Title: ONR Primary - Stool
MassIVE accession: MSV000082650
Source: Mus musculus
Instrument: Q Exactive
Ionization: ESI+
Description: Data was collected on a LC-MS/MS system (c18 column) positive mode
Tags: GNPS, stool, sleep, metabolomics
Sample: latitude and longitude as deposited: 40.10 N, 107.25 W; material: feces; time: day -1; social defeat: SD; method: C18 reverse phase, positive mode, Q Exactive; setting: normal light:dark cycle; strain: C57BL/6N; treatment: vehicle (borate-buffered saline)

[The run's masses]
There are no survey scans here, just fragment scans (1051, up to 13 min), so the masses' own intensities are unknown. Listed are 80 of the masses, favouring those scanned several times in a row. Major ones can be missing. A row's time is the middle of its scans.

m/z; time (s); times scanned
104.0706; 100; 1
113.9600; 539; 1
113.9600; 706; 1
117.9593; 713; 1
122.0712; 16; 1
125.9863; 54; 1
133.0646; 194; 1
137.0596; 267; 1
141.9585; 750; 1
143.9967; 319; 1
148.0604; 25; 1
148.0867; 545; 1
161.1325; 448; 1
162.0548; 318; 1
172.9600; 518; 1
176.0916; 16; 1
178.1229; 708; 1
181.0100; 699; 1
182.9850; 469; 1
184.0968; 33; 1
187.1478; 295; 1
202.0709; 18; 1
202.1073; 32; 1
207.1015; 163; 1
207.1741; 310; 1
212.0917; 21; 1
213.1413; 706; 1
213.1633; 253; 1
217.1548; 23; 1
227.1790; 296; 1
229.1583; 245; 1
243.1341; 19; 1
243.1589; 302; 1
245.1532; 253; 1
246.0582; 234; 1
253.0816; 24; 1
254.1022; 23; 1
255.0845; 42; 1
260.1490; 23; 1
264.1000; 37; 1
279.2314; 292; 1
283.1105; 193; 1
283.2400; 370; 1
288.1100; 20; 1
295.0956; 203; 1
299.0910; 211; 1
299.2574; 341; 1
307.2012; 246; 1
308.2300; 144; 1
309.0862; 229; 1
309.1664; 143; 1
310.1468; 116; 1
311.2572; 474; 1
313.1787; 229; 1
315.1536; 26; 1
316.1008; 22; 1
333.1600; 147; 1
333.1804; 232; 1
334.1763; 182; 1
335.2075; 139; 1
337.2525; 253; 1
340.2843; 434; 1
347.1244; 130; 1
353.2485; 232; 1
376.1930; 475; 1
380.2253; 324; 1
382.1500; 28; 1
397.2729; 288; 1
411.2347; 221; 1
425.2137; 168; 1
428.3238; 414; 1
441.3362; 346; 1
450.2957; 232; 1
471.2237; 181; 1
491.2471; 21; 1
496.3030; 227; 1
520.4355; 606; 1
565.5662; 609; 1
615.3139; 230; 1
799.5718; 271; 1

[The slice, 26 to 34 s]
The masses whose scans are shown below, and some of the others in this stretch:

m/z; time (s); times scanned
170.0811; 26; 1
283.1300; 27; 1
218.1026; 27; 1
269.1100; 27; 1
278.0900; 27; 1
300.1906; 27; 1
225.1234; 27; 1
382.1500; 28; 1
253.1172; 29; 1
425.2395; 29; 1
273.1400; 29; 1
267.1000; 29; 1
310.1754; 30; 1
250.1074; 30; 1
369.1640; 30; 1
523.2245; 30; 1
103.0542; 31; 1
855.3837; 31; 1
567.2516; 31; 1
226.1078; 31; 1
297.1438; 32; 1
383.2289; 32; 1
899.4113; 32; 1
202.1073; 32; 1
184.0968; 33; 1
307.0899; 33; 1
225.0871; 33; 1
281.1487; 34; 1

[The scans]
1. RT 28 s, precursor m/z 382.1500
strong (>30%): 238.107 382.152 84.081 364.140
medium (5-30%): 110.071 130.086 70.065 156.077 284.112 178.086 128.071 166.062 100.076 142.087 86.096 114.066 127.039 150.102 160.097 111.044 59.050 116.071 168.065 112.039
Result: Ranked ion formulas (unconfirmed): C19H20N5O4+ 0.57. The first would be C19H19N5O4 as [M+H]+. If C19H20N5O4+: peaks explained: 364.140 C19H18N5O3+, 238.107 C12H16NO4+, 178.086 C10H12NO2+, 168.065 C8H10NO3+, 166.062 C7H8N3O2+, 160.097 C7H14NO3+, 156.077 C6H10N3O2+, 150.102 C8H12N3+, 142.087 C7H12NO2+, 130.086 C6H12NO2+, 128.071 C6H10NO2+, 127.039 C6H7O3+, 116.071 C5H10NO2+, 114.066 C4H8N3O+, 112.039 C5H6NO2+, 111.044 C6H7O2+, 110.071 C5H8N3+, 100.076 C5H10NO+, 86.096 C5H12N+, 84.081 C5H10N+, 70.065 C4H8N+, 59.050 C3H7O+. Losses from the precursor: H2O to 364.140.

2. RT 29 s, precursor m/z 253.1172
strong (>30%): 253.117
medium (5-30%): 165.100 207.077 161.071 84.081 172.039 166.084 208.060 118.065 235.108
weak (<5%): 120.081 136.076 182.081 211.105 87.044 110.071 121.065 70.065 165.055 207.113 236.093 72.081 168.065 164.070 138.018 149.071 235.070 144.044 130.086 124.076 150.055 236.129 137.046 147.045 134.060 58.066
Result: Best ion formula, uncertain: C12H17N2O4+. (p = 0.72).
Peak formulas, by exact mass:
  253.117 = C12H17N2O4+ precursor
  236.093 = C12H14NO4+
  235.108 = C12H15N2O3+
  208.060 = C10H10NO4+
  207.113 = C11H15N2O2+
  207.077 = C10H11N2O3+
  182.081 = C9H12NO3+
  172.039 = C10H6NO2+
  168.065 = C8H10NO3+
  165.055 = C9H9O3+
  164.070 = C9H10NO2+
  161.071 = C9H9N2O+
  150.055 = C8H8NO2+
  149.071 = C8H9N2O+
  144.044 = C9H6NO+
  138.018 = C6H4NO3+
  136.076 = C8H10NO+
  134.060 = C8H8NO+
  130.086 = C6H12NO2+
  124.076 = C7H10NO+
  121.065 = C8H9O+
  120.081 = C8H10N+
  118.065 = C8H8N+
  87.044 = C4H7O2+
  84.081 = C5H10N+
  72.081 = C4H10N+
  70.065 = C4H8N+
  58.066 = C3H8N+

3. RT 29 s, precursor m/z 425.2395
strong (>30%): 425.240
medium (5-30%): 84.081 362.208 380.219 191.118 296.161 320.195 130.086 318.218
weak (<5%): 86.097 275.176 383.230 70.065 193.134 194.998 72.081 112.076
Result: Ion C20H33N4O6+, likely [M+H]+ of C20H32N4O6; structure open. (p = 0.72). Class: Carboxylic acids and derivatives.
Peak formulas, by exact mass:
  425.240 = C20H33N4O6+ precursor
  380.219 = C19H30N3O5+
  362.208 = C19H28N3O4+
  318.218 = C18H28N3O2+
  275.176 = C16H23N2O2+
  193.134 = C11H17N2O+
  191.118 = C11H15N2O+
  130.086 = C6H12NO2+
  112.076 = C6H10NO+
  86.097 = C5H12N+
  84.081 = C5H10N+
  72.081 = C4H10N+
  70.065 = C4H8N+

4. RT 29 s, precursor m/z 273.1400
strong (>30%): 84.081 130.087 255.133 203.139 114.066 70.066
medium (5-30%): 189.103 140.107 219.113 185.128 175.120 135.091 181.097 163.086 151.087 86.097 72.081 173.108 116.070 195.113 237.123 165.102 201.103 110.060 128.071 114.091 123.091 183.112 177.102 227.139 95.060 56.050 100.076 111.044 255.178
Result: Small ions: 135.091 C8H11N2+, 130.087 C6H12NO2+, 128.071 C6H10NO2+, 123.091 C7H11N2+, 116.070 C5H10NO2+, 95.060 C5H7N2+, 86.097 C5H12N+, 84.081 C5H10N+, 72.081 C4H10N+, 70.066 C4H8N+, 56.050 C3H6N+.

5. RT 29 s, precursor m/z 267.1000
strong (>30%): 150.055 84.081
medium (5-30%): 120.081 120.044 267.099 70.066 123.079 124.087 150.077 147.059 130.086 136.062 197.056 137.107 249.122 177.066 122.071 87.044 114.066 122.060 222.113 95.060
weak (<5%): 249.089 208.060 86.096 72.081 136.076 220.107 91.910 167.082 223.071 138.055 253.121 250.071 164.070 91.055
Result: Ranked ion formulas (unconfirmed): C12H16ClN4O+ 0.40; C9H19N2O5S+ 0.09. Small ions: 137.107 C8H13N2+, 130.086 C6H12NO2+, 124.087 C6H10N3+, 122.071 C6H8N3+, 122.060 C7H8NO+, 120.081 C8H10N+, 114.066 C4H8N3O+, 95.060 C5H7N2+, 87.044 C4H7O2+, 84.081 C5H10N+, 70.066 C4H8N+.

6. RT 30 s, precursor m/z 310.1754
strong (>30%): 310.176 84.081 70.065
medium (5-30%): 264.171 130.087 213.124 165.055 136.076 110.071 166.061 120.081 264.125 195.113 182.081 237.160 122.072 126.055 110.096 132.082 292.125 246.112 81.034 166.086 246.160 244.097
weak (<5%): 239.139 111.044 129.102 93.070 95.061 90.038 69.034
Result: Ion C15H24N3O4+, likely [M+H]+ of C15H23N3O4; structure open. (p = 0.77). Class: Carboxylic acids and derivatives.
Peak formulas, by exact mass:
  310.176 = C15H24N3O4+ precursor
  264.171 = C14H22N3O2+
  246.160 = C14H20N3O+
  246.112 = C14H16NO3+
  239.139 = C12H19N2O3+
  237.160 = C13H21N2O2+
  213.124 = C10H17N2O3+
  195.113 = C10H15N2O2+
  182.081 = C9H12NO3+
  166.086 = C9H12NO2+
  166.061 = C7H8N3O2+
  165.055 = C9H9O3+
  136.076 = C8H10NO+
  132.082 = C9H10N+
  130.087 = C6H12NO2+
  129.102 = C6H13N2O+
  126.055 = C6H8NO2+
  122.072 = C6H8N3+
  120.081 = C8H10N+
  111.044 = C6H7O2+
  110.096 = C7H12N+
  110.071 = C5H8N3+
  95.061 = C5H7N2+
  93.070 = C7H9+
  84.081 = C5H10N+
  81.034 = C5H5O+
  70.065 = C4H8N+
  69.034 = C4H5O+
Structure candidates for C15H23N3O4 [M+H]+, most likely first:
  H-Lys-Tyr-OH, NCCCCC(N)C(=O)NC(Cc1ccc(O)cc1)C(=O)O 0.18
  tyrosyllysine, NCCCCC(NC(=O)C(N)Cc1ccc(O)cc1)C(=O)O 0.13
  not listed 0.69

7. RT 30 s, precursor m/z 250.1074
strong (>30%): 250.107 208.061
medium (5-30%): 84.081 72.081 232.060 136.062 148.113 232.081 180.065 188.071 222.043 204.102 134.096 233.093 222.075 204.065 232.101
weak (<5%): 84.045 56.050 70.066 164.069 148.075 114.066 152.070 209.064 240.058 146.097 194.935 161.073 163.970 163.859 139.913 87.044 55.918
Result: Ion C13H16NO4+, likely [M+H]+ of C13H15NO4; structure open. (p = 0.75).
Peak formulas, by exact mass:
  250.107 = C13H16NO4+ precursor
  208.061 = C10H10NO4+
  204.102 = C12H14NO2+
  204.065 = C11H10NO3+
  188.071 = C11H10NO2+
  180.065 = C9H10NO3+
  152.070 = C8H10NO2+
  148.113 = C10H14N+
  148.075 = C9H10NO+
  146.097 = C10H12N+
  134.096 = C9H12N+
  87.044 = C4H7O2+
  84.081 = C5H10N+
  84.045 = C4H6NO+
  72.081 = C4H10N+
  70.066 = C4H8N+
  56.050 = C3H6N+

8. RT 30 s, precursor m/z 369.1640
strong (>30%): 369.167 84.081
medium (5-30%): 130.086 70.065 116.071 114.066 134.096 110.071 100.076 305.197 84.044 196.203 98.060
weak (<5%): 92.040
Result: Ranked ion formulas (unconfirmed): C11H26N6O6P+ 0.14. Small ions: 134.096 C9H12N+, 130.086 C6H12NO2+, 116.071 C5H10NO2+, 114.066 C4H8N3O+, 110.071 C5H8N3+, 100.076 C5H10NO+, 98.060 C5H8NO+, 84.081 C5H10N+, 84.044 C4H6NO+, 70.065 C4H8N+.

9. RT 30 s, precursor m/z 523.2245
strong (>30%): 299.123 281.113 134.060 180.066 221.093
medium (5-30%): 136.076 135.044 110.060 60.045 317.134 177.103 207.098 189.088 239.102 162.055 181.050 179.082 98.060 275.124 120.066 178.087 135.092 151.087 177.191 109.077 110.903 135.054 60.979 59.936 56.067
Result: Ranked ion formulas (unconfirmed): C20H35N4O12+ 0.31. Small ions: 136.076 C8H10NO+, 135.092 C8H11N2+, 120.066 C4H10NO3+, 110.060 C6H8NO+, 109.077 C6H9N2+, 98.060 C5H8NO+, 60.045 C2H6NO+.

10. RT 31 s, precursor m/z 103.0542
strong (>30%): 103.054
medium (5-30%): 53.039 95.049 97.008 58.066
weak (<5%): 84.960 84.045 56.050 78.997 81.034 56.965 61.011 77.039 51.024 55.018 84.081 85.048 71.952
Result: Ion formula C8H7+; adduct and structure open. This scan alone may not settle the call.

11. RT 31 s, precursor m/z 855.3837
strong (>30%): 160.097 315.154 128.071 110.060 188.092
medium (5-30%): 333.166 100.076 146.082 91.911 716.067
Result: Small ions: 160.097 C7H14NO3+, 128.071 C6H10NO2+, 110.060 C6H8NO+, 100.076 C5H10NO+.

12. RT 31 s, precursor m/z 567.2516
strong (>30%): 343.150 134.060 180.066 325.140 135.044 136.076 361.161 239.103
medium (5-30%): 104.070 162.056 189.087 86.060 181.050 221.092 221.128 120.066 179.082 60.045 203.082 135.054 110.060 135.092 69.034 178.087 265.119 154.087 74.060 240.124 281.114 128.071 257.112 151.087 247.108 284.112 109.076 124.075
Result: Ranked ion formulas (unconfirmed): C23H35N8O9+ 0.10. Small ions: 151.087 C8H11N2O+, 136.076 C8H10NO+, 135.092 C8H11N2+, 128.071 C6H10NO2+, 120.066 C4H10NO3+, 110.060 C6H8NO+, 109.076 C6H9N2+, 104.070 C4H10NO2+, 86.060 C4H8NO+, 74.060 C3H8NO+, 69.034 C4H5O+, 60.045 C2H6NO+.

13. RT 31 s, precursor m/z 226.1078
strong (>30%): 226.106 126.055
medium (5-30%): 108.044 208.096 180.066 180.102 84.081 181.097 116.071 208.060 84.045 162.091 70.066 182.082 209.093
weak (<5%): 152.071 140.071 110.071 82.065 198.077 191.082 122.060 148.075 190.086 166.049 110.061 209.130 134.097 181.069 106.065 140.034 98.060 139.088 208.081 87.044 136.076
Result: Ion C11H16NO4+, likely [M+H]+ of C11H15NO4; structure open. (p = 0.74).
Peak formulas, by exact mass:
  226.106 = C11H16NO4+ precursor
  208.096 = C11H14NO3+
  198.077 = C9H12NO4+
  190.086 = C11H12NO2+
  182.082 = C9H12NO3+
  180.102 = C10H14NO2+
  180.066 = C9H10NO3+
  166.049 = C8H8NO3+
  162.091 = C10H12NO+
  152.071 = C8H10NO2+
  148.075 = C9H10NO+
  140.071 = C7H10NO2+
  140.034 = C6H6NO3+
  136.076 = C8H10NO+
  134.097 = C9H12N+
  126.055 = C6H8NO2+
  122.060 = C7H8NO+
  116.071 = C5H10NO2+
  110.061 = C6H8NO+
  108.044 = C6H6NO+
  106.065 = C7H8N+
  98.060 = C5H8NO+
  87.044 = C4H7O2+
  84.081 = C5H10N+
  84.045 = C4H6NO+
  82.065 = C5H8N+
  70.066 = C4H8N+

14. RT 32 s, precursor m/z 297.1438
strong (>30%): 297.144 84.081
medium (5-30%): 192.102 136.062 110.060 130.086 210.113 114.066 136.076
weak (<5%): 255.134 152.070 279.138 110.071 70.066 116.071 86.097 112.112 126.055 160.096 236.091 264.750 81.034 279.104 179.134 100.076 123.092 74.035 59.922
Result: Best ion formula, uncertain: C14H21N2O5+. (p = 0.56). Class: Carboxylic acids and derivatives.
Peak formulas, by exact mass:
  297.144 = C14H21N2O5+ precursor
  255.134 = C12H19N2O4+
  236.091 = C12H14NO4+
  210.113 = C11H16NO3+
  192.102 = C11H14NO2+
  160.096 = C7H14NO3+
  152.070 = C8H10NO2+
  136.076 = C8H10NO+
  130.086 = C6H12NO2+
  126.055 = C6H8NO2+
  123.092 = C7H11N2+
  116.071 = C5H10NO2+
  112.112 = C7H14N+
  110.060 = C6H8NO+
  100.076 = C5H10NO+
  86.097 = C5H12N+
  84.081 = C5H10N+
  81.034 = C5H5O+
  70.066 = C4H8N+

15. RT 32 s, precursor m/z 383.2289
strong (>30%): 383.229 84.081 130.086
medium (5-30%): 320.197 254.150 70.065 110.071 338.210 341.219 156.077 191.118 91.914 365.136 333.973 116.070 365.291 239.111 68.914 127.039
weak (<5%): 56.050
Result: Ion C18H31N4O5+, likely [M+H]+ of C18H30N4O5; structure open. (p = 0.88). Class: Carboxylic acids and derivatives.
Peak formulas, by exact mass:
  383.229 = C18H31N4O5+ precursor
  341.219 = C16H29N4O4+
  320.197 = C17H26N3O3+
  254.150 = C12H20N3O3+
  191.118 = C11H15N2O+
  156.077 = C6H10N3O2+
  130.086 = C6H12NO2+
  127.039 = C6H7O3+
  116.070 = C5H10NO2+
  110.071 = C5H8N3+
  84.081 = C5H10N+
  70.065 = C4H8N+
  56.050 = C3H6N+

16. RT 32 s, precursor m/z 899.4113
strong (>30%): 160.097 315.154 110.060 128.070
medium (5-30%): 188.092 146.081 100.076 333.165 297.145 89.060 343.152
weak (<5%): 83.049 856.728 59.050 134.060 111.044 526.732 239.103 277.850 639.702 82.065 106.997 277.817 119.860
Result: Small ions: 160.097 C7H14NO3+, 146.081 C6H12NO3+, 128.070 C6H10NO2+, 110.060 C6H8NO+, 100.076 C5H10NO+, 89.060 C4H9O2+.

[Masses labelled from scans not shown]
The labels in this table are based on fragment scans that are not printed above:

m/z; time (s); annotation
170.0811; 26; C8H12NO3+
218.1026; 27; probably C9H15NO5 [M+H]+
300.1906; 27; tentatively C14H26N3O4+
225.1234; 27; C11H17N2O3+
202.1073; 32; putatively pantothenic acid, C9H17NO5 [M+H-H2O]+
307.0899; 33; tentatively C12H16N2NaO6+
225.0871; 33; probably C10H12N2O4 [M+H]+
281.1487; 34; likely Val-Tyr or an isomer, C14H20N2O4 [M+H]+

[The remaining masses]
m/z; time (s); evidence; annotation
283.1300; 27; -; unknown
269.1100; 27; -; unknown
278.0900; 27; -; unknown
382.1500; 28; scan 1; unknown
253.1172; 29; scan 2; tentatively C12H17N2O4+
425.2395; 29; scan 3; probably C20H32N4O6 [M+H]+
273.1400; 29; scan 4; unknown
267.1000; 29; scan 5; unknown
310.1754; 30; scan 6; probably C15H23N3O4 [M+H]+
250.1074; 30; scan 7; probably C13H15NO4 [M+H]+
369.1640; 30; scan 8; unknown
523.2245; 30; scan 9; unknown
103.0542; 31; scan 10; probably C8H7+
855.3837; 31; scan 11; unknown
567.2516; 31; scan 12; unknown
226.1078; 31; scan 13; probably C11H15NO4 [M+H]+
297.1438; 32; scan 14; tentatively C14H21N2O5+
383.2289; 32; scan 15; probably C18H30N4O5 [M+H]+
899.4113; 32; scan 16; unknown
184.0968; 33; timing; probably [M+H-2H2O]+ of the molecule that gives 202.1073 (putatively pantothenic acid)

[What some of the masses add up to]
- At 32 s, 2 masses probably come from one molecule, putatively pantothenic acid (C9H17NO5): 202.1073 [M+H-H2O]+ and 184.0968 [M+H-2H2O]+.